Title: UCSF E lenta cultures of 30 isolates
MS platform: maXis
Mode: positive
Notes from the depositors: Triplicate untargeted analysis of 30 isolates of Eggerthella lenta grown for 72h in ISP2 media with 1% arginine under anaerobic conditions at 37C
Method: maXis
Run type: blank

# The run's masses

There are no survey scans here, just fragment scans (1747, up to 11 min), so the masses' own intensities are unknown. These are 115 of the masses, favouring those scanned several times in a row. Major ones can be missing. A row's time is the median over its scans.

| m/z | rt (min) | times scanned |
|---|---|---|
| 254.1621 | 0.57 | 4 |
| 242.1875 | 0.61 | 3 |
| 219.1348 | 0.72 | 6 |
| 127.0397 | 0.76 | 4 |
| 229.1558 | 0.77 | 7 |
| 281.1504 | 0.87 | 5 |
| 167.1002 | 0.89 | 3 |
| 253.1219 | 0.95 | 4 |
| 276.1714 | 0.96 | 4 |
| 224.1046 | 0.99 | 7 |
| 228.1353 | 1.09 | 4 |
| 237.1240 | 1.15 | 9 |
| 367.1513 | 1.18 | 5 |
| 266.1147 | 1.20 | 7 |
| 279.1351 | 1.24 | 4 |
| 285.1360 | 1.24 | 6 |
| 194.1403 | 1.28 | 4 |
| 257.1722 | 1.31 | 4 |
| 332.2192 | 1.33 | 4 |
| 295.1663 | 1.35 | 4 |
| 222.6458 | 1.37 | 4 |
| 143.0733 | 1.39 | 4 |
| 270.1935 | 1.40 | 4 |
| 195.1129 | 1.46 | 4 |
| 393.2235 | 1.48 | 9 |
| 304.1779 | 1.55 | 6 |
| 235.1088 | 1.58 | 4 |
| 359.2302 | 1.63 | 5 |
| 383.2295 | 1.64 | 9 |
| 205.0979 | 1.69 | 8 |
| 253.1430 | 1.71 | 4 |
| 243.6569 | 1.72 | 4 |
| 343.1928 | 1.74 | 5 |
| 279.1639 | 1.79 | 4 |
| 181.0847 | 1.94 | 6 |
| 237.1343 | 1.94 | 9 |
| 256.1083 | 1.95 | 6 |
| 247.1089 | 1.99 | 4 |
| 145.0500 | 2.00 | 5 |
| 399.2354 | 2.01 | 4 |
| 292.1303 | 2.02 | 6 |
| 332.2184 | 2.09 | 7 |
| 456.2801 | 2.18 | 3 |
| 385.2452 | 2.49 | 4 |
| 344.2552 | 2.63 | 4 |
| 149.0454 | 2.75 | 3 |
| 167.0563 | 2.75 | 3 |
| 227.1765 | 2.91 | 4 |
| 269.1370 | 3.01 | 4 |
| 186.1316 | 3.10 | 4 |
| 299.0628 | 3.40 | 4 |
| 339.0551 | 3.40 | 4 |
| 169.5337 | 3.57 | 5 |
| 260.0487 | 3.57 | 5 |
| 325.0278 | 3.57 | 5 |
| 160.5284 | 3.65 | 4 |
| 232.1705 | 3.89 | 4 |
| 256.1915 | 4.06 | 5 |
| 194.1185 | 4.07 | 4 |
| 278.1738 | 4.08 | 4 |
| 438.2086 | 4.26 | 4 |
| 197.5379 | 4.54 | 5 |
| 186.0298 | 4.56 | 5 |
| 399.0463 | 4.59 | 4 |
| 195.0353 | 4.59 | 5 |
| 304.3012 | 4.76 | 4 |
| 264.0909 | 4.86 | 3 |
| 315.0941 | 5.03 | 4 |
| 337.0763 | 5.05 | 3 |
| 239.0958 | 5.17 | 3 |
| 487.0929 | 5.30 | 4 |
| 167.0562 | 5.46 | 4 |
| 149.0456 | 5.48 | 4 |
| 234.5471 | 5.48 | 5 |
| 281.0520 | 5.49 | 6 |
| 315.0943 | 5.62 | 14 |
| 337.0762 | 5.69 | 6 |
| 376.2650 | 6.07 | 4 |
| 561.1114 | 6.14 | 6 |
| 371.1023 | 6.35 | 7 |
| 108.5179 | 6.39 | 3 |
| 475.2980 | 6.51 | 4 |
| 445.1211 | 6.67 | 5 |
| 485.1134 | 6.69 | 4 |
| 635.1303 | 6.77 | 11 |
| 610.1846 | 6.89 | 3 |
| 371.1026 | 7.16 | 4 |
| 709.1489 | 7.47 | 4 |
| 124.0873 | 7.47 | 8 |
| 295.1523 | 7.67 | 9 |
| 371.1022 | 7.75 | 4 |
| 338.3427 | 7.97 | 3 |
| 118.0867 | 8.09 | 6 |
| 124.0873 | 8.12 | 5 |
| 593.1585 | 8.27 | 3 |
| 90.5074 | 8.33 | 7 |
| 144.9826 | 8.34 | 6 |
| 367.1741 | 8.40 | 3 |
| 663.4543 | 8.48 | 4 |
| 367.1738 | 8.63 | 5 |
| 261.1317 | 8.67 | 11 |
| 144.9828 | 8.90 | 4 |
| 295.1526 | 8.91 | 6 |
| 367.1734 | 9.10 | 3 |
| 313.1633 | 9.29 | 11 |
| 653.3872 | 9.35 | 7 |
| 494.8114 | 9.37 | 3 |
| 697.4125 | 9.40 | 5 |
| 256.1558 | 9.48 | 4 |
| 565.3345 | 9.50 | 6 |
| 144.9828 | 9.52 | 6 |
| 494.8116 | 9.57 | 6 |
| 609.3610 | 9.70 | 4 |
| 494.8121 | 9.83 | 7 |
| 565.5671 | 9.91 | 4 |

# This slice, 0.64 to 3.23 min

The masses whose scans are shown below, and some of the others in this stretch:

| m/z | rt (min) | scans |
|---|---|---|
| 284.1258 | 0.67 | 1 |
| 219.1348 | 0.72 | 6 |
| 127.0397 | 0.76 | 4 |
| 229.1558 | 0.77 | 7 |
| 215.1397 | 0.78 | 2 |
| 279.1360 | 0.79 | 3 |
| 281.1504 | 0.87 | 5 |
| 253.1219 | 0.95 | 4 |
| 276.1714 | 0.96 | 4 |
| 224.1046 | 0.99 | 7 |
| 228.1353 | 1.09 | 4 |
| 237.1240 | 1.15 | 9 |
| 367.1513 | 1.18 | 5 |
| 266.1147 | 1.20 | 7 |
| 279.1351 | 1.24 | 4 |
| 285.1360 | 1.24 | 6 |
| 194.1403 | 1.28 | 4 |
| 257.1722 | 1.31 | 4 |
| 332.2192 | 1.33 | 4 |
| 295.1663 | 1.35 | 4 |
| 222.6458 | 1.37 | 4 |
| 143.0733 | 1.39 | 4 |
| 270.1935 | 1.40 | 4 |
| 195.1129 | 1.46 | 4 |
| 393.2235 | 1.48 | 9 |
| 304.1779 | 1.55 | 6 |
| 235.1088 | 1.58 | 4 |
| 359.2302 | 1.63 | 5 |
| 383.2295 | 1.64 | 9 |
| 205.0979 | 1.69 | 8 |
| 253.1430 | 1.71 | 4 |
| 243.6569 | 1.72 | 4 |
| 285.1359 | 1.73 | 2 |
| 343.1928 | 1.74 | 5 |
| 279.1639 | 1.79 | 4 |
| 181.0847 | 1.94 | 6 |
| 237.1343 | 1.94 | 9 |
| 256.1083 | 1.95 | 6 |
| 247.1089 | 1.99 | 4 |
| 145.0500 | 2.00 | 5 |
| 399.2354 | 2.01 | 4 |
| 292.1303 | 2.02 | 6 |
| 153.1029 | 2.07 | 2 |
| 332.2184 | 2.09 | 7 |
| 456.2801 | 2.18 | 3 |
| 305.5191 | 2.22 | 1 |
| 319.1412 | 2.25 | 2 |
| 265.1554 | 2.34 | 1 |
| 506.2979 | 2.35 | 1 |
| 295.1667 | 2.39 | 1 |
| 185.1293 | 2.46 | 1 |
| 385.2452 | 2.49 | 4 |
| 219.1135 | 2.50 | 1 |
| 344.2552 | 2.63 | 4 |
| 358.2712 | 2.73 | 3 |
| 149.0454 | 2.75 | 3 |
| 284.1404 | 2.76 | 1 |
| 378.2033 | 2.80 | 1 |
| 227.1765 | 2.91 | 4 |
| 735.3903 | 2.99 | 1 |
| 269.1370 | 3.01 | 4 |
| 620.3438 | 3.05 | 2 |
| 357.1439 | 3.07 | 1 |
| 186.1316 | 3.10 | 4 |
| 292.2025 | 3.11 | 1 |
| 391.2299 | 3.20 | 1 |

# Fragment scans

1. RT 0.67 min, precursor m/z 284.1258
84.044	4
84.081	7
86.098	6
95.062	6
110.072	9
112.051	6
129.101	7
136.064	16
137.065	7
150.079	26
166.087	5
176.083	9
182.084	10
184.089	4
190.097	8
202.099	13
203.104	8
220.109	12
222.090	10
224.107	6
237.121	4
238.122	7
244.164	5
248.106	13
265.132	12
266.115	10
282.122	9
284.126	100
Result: Best ion formula, uncertain: C12H18N3O5+. Another ion of the same compound would help confirm this. (p = 0.80).
Assigned peaks: 84.044 = C4H6NO+; 84.081 = C5H10N+; 86.098 = C5H12N+; 95.062 = C5H7N2+; 110.072 = C5H8N3+; 112.051 = C4H6N3O+; 136.064 = C7H8N2O+•; 150.079 = C8H10N2O+•; 166.087 = C9H12NO2+; 176.083 = C9H10N3O+; 190.097 = C10H12N3O+ (C2H6O4 lost); 202.099 = C11H12N3O+; 203.104 = C8H15N2O4+ (C4H3NO lost); 220.109 = C11H14N3O2+ (CH2O2 + H2O lost); 266.115 = C12H16N3O4+ (H2O lost)

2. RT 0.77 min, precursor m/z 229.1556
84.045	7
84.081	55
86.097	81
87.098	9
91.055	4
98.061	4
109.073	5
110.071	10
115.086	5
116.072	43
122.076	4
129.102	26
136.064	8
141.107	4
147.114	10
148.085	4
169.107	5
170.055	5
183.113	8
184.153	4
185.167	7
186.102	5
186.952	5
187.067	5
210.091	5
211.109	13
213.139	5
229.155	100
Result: Ion C11H21N2O3+, likely [M+H]+ of C11H20N2O3; structure open. (p = 0.82). Likely class: Carboxylic acids and derivatives.
Assigned peaks: 84.045 = C4H6NO+; 84.081 = C5H10N+; 86.097 = C5H12N+; 91.055 = C7H7+; 115.086 = C5H11N2O+; 129.102 = C6H13N2O+; 183.113 = C9H15N2O2+ (C2H6O lost); 229.155 = C11H21N2O3+ (precursor)

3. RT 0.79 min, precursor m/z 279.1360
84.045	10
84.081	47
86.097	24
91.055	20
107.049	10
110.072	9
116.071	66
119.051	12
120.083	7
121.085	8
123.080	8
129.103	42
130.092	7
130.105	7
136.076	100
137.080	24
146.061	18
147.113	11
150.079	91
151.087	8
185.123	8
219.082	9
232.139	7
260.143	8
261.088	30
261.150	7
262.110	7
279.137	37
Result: Small ions: 147.113 C6H15N2O2+, 129.103 C6H13N2O+, 121.085 C5H13O3+, 116.071 C5H10NO2+, 91.055 C7H7+, 86.097 C5H12N+, 84.081 C5H10N+, 84.045 C4H6NO+. Possible markers: 91.055 (benzyl or tropylium), 86.097 (leucine or isoleucine immonium), 84.081 (lysine or pipecolate immonium). Ranked ion formulas (unconfirmed): C14H19N2O4+ 0.35. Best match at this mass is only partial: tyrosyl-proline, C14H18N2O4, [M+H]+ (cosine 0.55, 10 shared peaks).

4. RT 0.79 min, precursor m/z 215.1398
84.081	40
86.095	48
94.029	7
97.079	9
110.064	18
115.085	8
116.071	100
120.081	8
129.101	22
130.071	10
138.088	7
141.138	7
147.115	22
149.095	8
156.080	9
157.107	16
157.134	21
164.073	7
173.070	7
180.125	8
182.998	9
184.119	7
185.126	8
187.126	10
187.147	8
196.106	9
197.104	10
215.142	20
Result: Ion C10H19N2O3+, likely [M+H]+ of C10H18N2O3; structure open. (p = 0.84).
Assigned peaks: 84.081 = C5H10N+; 94.029 = C5H4NO+; 116.071 = C5H10NO2+ (C5H9NO lost); 120.081 = C8H10N+; 157.134 = C8H17N2O+ (C2H2O2 lost); 197.104 = C10H15NO3+•

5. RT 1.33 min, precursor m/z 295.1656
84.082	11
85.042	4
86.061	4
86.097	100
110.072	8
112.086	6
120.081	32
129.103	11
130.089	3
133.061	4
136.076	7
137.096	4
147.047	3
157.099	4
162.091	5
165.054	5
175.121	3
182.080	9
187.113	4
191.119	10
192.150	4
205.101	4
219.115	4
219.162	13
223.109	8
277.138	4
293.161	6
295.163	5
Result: Ion C15H23N2O4+, likely [M+H]+ of C15H22N2O4; structure open. (p = 0.98).
Ranked candidates for C15H22N2O4 [M+H]+: H-Leu-Tyr-OH, CC(C)CC(N)C(=O)NC(Cc1ccc(O)cc1)C(=O)O (0.21); Ile-Tyr, CCC(C)C(N)C(=O)NC(Cc1ccc(O)cc1)C(=O)O (0.05); not listed (0.74)
Assigned peaks: 84.082 = C5H10N+; 86.097 = C5H12N+; 120.081 = C8H10N+; 129.103 = C6H13N2O+; 133.061 = C4H9N2O3+; 136.076 = C8H10NO+; 162.091 = C10H12NO+; 165.054 = C9H9O3+; 187.113 = C13H15O+; 191.119 = C11H15N2O+; 219.162 = C14H21NO+•; 223.109 = C11H15N2O3+ (C4H8O lost)

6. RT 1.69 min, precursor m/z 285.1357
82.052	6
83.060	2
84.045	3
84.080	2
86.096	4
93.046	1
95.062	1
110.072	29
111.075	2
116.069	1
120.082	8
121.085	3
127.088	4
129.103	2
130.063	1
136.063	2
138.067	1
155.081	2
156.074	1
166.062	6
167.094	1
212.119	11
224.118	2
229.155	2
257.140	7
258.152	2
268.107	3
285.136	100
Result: Ion C15H17N4O2+, likely [M+H]+ of C15H16N4O2; structure open. (p = 0.84).
Ranked candidates for C15H16N4O2 [M+H]+: CYCLO(-HIS-PHE), O=C1NC(Cc2cnc[nH]2)C(=O)NC1Cc1ccccc1 (0.61); not listed (0.39)
Assigned peaks: 83.060 = C4H7N2+; 84.045 = C4H6NO+; 84.080 = C5H10N+; 86.096 = C5H12N+; 93.046 = C5H5N2+; 95.062 = C5H7N2+; 110.072 = C5H8N3+; 120.082 = C8H10N+; 138.067 = C6H8N3O+; 166.062 = C7H8N3O2+; 212.119 = C13H14N3+ (C2H3NO2 lost); 224.118 = C14H14N3+ (CH3NO2 lost); 257.140 = C14H17N4O+ (CO lost); 285.136 = C15H17N4O2+ (precursor)

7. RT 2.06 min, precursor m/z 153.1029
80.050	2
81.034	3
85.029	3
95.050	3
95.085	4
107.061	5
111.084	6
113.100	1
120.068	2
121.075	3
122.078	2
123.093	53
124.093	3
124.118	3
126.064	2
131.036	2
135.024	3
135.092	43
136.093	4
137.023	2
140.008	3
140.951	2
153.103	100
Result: Ion C8H13N2O+, likely [M+H]+ of C8H12N2O; structure open. (p = 0.93).
Assigned peaks: 81.034 = C5H5O+ (C3H8N2 lost); 95.050 = C6H7O+ (C2H6N2 lost); 95.085 = C7H11+ (CH2N2O lost); 107.061 = C6H7N2+ (C2H6O lost); 123.093 = C7H11N2+ (CH2O lost); 135.092 = C8H11N2+ (H2O lost); 153.103 = C8H13N2O+ (precursor)

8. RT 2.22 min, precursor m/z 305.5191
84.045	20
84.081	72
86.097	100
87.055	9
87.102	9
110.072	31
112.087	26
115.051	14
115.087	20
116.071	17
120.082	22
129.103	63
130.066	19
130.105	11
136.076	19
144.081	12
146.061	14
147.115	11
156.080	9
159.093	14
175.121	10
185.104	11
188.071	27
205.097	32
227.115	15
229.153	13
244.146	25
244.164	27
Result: Small ions: 87.055 C3H7N2O+, 86.097 C5H12N+, 84.081 C5H10N+, 84.045 C4H6NO+. Possible markers: 86.097 (leucine or isoleucine immonium), 84.081 (lysine or pipecolate immonium), 84.045 (glutamate or glutamine fragment).

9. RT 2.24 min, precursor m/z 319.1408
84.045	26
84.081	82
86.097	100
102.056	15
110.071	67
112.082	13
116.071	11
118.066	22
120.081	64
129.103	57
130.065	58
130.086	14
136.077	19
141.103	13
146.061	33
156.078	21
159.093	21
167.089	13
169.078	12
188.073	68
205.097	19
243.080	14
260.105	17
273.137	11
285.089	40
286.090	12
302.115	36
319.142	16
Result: Tentatively Asn-Trp, NC(=O)CC(N)C(=O)NC(Cc1c[nH]c2ccccc12)C(=O)O or a related isomer (C15H18N4O4, [M+H]+). (p = 0.51).
Ranked candidates for C15H18N4O4 [M+H]+: Asn-Trp, NC(=O)CC(N)C(=O)NC(Cc1c[nH]c2ccccc12)C(=O)O (0.29); NCC(=O)NCC(=O)NC(Cc1c[nH]c2ccccc12)C(=O)O (0.03); not listed (0.68)
Assigned peaks: 84.045 = C4H6NO+; 84.081 = C5H10N+; 86.097 = C5H12N+; 102.056 = C4H8NO2+; 110.071 = C5H8N3+; 116.071 = C5H10NO2+; 118.066 = C8H8N+; 120.081 = C8H10N+; 129.103 = C6H13N2O+; 130.065 = C9H8N+; 130.086 = C6H12NO2+; 136.077 = C8H10NO+; 141.103 = C7H13N2O+; 146.061 = C9H8NO+; 159.093 = C10H11N2+; 205.097 = C11H13N2O2+; 273.137 = C14H17N4O2+ (CH2O2 lost); 302.115 = C15H16N3O4+ (NH3 lost); 319.142 = C15H19N4O4+ (precursor)

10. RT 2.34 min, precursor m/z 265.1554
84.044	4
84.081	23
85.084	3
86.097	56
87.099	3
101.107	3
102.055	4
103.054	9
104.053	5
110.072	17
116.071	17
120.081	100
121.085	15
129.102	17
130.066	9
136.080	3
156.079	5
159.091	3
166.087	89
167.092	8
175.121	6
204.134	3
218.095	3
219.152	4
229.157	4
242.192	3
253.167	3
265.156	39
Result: Ion C14H21N2O3+, likely [M+H]+ of C14H20N2O3; structure open. (p = 0.95).
Assigned peaks: 84.081 = C5H10N+; 86.097 = C5H12N+; 102.055 = C4H8NO2+; 103.054 = C8H7+; 116.071 = C5H10NO2+; 120.081 = C8H10N+; 129.102 = C6H13N2O+; 130.066 = C9H8N+; 166.087 = C9H12NO2+ (C5H9NO lost); 265.156 = C14H21N2O3+ (precursor)

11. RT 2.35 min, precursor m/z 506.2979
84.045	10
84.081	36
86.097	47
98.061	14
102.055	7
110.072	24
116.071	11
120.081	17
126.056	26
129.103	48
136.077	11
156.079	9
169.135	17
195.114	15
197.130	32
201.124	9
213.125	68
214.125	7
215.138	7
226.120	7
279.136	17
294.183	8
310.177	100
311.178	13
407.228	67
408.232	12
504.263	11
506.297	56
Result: Ion C25H40N5O6+, likely [M+H]+ of C25H39N5O6; structure open. (p = 0.94).
Ranked candidates for C25H39N5O6 [M+H]+: CC(C)C(N)C(=O)N1CCCC1C(=O)N1CCCC1C(=O)N1CCCC1C(=O)N1CCCC1C(=O)O (in silico) (0.20); not listed (0.80)
Assigned peaks: 84.045 = C4H6NO+; 84.081 = C5H10N+; 86.097 = C5H12N+; 98.061 = C5H8NO+; 102.055 = C4H8NO2+; 110.072 = C5H8N3+; 116.071 = C5H10NO2+; 120.081 = C8H10N+; 126.056 = C6H8NO2+; 129.103 = C6H13N2O+; 136.077 = C8H10NO+; 169.135 = C9H17N2O+; 195.114 = C10H15N2O2+; 197.130 = C10H17N2O2+; 201.124 = C9H17N2O3+; 213.125 = C10H17N2O3+; 279.136 = C14H19N2O4+; 310.177 = C15H24N3O4+; 407.228 = C20H31N4O5+ (C5H9NO lost); 506.297 = C25H40N5O6+ (precursor)

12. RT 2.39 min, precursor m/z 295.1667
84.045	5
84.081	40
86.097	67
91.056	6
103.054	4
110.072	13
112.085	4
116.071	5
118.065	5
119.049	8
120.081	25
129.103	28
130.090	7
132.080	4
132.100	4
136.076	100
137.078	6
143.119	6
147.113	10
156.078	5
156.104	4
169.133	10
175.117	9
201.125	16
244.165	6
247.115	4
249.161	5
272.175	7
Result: [M+H]+ of C15H22N2O4; probably H-Tyr-Leu-OH, CC(C)CC(NC(=O)C(N)Cc1ccc(O)cc1)C(=O)O or a near isomer. (p = 0.73).
Ranked candidates for C15H22N2O4 [M+H]+: H-Tyr-Leu-OH, CC(C)CC(NC(=O)C(N)Cc1ccc(O)cc1)C(=O)O (0.04); H-Tyr-Ile-OH, CCC(C)C(NC(=O)C(N)Cc1ccc(O)cc1)C(=O)O (0.03); H-Leu-Tyr-OH, CC(C)CC(N)C(=O)NC(Cc1ccc(O)cc1)C(=O)O (0.03); not listed (0.90)
Assigned peaks: 84.045 = C4H6NO+; 84.081 = C5H10N+; 86.097 = C5H12N+; 116.071 = C5H10NO2+; 118.065 = C8H8N+; 119.049 = C8H7O+; 120.081 = C8H10N+; 129.103 = C6H13N2O+; 136.076 = C8H10NO+; 143.119 = C7H15N2O+; 147.113 = C6H15N2O2+; 169.133 = C9H17N2O+; 201.125 = C9H17N2O3+ (C6H6O lost); 249.161 = C14H21N2O2+ (CH2O2 lost)

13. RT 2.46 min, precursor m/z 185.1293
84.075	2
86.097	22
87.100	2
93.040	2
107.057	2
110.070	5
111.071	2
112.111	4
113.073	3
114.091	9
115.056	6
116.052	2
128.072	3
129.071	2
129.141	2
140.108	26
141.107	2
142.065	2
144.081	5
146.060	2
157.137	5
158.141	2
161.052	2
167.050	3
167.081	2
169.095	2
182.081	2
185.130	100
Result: Precursor loses CH3NO to 140.108. Small ions: 140.108 C8H14NO+, 86.097 C5H12N+. Possible markers: 86.097 (leucine or isoleucine immonium).

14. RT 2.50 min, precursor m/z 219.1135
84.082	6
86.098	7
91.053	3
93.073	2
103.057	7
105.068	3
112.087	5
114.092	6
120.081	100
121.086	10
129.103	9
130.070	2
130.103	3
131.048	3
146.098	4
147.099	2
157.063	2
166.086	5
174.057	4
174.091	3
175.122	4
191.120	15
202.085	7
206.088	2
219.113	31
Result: Ranked ion formulas (unconfirmed): C12H15N2O2+ 0.92. If right, neutral C12H14N2O2, [M+H]+. Under C12H15N2O2+: assigned product ions: 202.085 C12H12NO2+, 166.086 C9H12NO2+, 120.081 C8H10N+, 114.092 C6H12NO+, 84.082 C5H10N+.

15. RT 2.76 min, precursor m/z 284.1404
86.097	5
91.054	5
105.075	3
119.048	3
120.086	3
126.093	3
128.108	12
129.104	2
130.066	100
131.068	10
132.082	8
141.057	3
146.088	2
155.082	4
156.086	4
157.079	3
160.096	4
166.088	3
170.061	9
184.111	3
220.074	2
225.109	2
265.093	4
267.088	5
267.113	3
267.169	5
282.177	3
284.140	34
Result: [M+H]+ of C16H17N3O2. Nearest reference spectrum cyclo(L-Trp-L-Pro), c1(CC2NC(=O)C3CCCN3C2=O)c[nH]c2ccccc12; the fit is partial, so an isomer is as likely.
Assigned peaks: 130.066 = C9H8N+; 132.082 = C9H10N+; 155.082 = C7H11N2O2+; 170.061 = C11H8NO+; 284.140 = C16H18N3O2+ (precursor)

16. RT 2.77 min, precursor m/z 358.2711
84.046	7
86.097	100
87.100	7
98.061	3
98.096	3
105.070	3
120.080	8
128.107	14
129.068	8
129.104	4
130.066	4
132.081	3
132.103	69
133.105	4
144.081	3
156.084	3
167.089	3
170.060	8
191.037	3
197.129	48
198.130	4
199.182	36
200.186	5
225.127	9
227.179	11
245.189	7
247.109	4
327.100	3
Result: Ion C18H36N3O4+, likely [M+H]+ of C18H35N3O4; structure open. (p = 0.98).
Ranked candidates for C18H35N3O4 [M+H]+: Leu-leu-leu, CC(C)CC(N)C(=O)NC(CC(C)C)C(=O)NC(CC(C)C)C(=O)O (0.06); Ile-Ile-Ile, CCC(C)C(N)C(=O)NC(C(=O)NC(C(=O)O)C(C)CC)C(C)CC (0.05); not listed (0.89)
Assigned peaks: 86.097 = C5H12N+; 128.107 = C7H14NO+; 132.103 = C6H14NO2+; 170.060 = C11H8NO+; 197.129 = C10H17N2O2+; 227.179 = C17H23+

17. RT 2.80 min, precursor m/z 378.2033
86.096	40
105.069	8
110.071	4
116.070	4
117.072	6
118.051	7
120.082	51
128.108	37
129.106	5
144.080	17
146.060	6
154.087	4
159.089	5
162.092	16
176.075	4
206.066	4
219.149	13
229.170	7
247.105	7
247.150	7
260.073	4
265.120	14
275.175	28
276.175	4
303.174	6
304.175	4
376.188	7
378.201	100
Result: Ion C19H28N3O5+, likely [M+H]+ of C19H27N3O5; structure open. (p = 0.93).
Assigned peaks: 86.096 = C5H12N+; 110.071 = C5H8N3+; 116.070 = C5H10NO2+; 118.051 = C4H8NO3+; 120.082 = C8H10N+; 128.108 = C7H14NO+; 144.080 = C10H10N+; 146.060 = C9H8NO+; 154.087 = C8H12NO2+; 162.092 = C10H12NO+; 219.149 = C13H19N2O+; 229.170 = C15H21N2+; 265.120 = C13H17N2O4+; 275.175 = C16H23N2O2+; 378.201 = C19H28N3O5+ (precursor)

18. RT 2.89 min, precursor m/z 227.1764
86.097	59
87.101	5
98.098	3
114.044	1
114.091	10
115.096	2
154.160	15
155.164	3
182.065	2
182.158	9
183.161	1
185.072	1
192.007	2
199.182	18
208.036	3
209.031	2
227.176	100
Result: Ion C12H23N2O2+, likely [M+H]+ of C12H22N2O2; structure open. (p = 0.96).
Ranked candidates for C12H22N2O2 [M+H]+: Cyclo(L-leucyl-leucyl), CC(C)CC1NC(=O)C(CC(C)C)NC1=O (0.51); Cyclo-(Leu-Ile), CCC(C)C1N=C(O)C(CC(C)C)N=C1O (0.04); not listed (0.45)
Assigned peaks: 86.097 = C5H12N+; 114.091 = C6H12NO+; 154.160 = C10H20N+ (C2H3NO2 lost); 227.176 = C12H23N2O2+ (precursor)

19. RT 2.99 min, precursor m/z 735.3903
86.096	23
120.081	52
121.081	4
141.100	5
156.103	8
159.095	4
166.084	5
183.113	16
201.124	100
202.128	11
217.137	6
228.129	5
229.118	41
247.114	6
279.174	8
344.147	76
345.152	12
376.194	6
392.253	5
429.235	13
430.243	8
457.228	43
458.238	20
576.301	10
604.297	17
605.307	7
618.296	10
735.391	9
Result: Ion C35H55N6O11+, likely [M+H]+ of C35H54N6O11; structure open. (p = 0.93). Likely class: Polypeptides.
Assigned peaks: 86.096 = C5H12N+; 120.081 = C8H10N+; 156.103 = C8H14NO2+; 183.113 = C9H15N2O2+; 201.124 = C9H17N2O3+; 229.118 = C10H17N2O4+; 247.114 = C18H15O+; 279.174 = C20H23O+; 344.147 = C14H22N3O7+; 604.297 = C29H42N5O9+; 735.391 = C35H55N6O11+ (precursor)

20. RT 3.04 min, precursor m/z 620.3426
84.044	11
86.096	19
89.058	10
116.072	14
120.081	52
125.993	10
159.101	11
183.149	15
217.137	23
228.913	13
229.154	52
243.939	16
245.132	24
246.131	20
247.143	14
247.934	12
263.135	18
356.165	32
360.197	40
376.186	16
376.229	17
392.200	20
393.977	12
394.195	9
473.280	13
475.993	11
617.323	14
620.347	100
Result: Small ions: 120.081 C8H10N+, 86.096 C5H12N+, 84.044 C4H6NO+. Possible markers: 120.081 (phenylalanine immonium), 86.096 (leucine or isoleucine immonium), 84.044 (glutamate or glutamine fragment).

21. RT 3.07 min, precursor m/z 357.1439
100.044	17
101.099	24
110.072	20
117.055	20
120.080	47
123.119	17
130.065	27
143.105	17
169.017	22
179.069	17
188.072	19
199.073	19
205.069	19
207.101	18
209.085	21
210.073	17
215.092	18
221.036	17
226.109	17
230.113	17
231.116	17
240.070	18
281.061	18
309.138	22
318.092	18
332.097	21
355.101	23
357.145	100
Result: Best ion formula, uncertain: C17H22N2NaO5+. Another ion of the same compound would help confirm this.

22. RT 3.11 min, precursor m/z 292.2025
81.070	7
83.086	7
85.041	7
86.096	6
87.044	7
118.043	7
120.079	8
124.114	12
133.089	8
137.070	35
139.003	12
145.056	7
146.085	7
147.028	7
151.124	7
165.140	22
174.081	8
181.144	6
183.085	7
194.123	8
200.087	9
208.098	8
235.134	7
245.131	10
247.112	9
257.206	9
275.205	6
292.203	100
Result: Small ions: 165.140 C10H17N2+, 151.124 C9H15N2+, 87.044 C4H7O2+, 86.096 C5H12N+, 83.086 C6H11+, 81.070 C6H9+. Possible markers: 86.096 (leucine or isoleucine immonium).

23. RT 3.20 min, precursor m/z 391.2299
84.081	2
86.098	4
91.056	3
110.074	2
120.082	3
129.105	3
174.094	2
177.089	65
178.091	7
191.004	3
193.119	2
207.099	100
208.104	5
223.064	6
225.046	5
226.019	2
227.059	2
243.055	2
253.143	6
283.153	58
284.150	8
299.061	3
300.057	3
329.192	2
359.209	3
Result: Formula C15H30N6O6, ion [M+H]+. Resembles Hexa(methoxymethyl)melamine (COCN(COC)c1nc(N(COC)COC)nc(N(COC)COC)n1) but not peak for peak; possibly an isomer.
Assigned peaks: 177.089 = C7H9N6+; 283.153 = C13H21N3O4+•

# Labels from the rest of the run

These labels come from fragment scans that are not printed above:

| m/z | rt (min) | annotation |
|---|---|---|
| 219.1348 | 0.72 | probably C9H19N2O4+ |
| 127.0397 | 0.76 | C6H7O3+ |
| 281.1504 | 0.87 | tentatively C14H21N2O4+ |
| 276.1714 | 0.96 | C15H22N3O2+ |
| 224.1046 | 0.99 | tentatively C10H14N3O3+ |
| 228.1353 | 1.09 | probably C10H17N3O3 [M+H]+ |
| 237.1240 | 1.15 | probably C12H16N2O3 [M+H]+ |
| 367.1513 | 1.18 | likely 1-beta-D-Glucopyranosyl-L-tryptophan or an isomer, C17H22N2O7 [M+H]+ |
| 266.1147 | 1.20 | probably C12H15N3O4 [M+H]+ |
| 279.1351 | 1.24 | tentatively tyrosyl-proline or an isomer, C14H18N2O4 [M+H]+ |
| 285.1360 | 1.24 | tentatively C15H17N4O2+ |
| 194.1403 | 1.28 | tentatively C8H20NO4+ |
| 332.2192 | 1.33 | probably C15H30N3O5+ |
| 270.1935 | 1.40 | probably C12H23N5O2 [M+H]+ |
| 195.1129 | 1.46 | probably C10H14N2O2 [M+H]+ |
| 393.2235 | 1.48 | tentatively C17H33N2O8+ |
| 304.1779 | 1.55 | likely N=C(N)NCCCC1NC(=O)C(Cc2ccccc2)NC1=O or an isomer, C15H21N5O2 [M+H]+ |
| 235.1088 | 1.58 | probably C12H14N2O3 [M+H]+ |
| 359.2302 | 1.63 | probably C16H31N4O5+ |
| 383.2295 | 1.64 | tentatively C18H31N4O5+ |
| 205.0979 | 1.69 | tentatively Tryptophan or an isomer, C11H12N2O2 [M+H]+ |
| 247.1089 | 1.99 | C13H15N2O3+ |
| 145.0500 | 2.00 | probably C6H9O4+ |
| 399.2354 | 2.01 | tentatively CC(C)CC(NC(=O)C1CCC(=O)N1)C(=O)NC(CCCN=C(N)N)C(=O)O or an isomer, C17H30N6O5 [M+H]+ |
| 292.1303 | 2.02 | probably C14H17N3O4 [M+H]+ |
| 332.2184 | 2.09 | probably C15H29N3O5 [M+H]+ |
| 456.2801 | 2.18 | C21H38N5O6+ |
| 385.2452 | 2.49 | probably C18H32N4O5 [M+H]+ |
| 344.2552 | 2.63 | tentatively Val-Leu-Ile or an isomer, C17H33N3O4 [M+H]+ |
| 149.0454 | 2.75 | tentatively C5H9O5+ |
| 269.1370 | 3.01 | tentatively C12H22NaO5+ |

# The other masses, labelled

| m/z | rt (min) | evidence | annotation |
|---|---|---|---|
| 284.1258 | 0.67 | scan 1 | tentatively C12H18N3O5+ |
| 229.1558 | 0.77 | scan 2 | probably C11H20N2O3 [M+H]+ |
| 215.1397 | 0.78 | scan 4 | probably C10H18N2O3 [M+H]+ |
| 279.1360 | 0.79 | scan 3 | unknown |
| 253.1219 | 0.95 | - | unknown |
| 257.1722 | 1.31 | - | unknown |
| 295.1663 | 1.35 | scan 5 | probably C15H22N2O4 [M+H]+ |
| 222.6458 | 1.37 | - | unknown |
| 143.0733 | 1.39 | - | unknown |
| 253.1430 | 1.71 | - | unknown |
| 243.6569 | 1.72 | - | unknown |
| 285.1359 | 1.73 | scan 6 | probably C15H16N4O2 [M+H]+ |
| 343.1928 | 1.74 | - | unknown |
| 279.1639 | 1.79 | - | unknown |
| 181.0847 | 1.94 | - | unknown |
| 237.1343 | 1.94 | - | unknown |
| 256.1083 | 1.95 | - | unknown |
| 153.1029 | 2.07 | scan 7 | probably C8H12N2O [M+H]+ |
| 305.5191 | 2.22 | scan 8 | unknown |
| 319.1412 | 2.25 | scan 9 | tentatively Asn-Trp or an isomer, C15H18N4O4 [M+H]+ |
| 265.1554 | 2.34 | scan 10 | probably C14H20N2O3 [M+H]+ |
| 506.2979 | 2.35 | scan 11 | probably C25H39N5O6 [M+H]+ |
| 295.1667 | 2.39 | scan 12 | likely H-Tyr-Leu-OH or an isomer, C15H22N2O4 [M+H]+ |
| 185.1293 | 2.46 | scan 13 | unknown |
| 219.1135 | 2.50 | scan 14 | unknown |
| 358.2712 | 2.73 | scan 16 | probably C18H35N3O4 [M+H]+ |
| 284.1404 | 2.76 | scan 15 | tentatively cyclo(L-Trp-L-Pro) or an isomer, C16H17N3O2 [M+H]+ |
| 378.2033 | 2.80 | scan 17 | probably C19H27N3O5 [M+H]+ |
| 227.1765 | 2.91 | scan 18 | probably C12H22N2O2 [M+H]+ |
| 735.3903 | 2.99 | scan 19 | probably C35H54N6O11 [M+H]+ |
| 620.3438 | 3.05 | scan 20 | unknown |
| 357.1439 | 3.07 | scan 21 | tentatively C17H22N2NaO5+ |
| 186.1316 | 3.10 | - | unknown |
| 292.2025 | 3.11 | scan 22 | unknown |
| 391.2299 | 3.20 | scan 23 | tentatively Hexa(methoxymethyl)melamine or an isomer, C15H30N6O6 [M+H]+, usually a lab contaminant |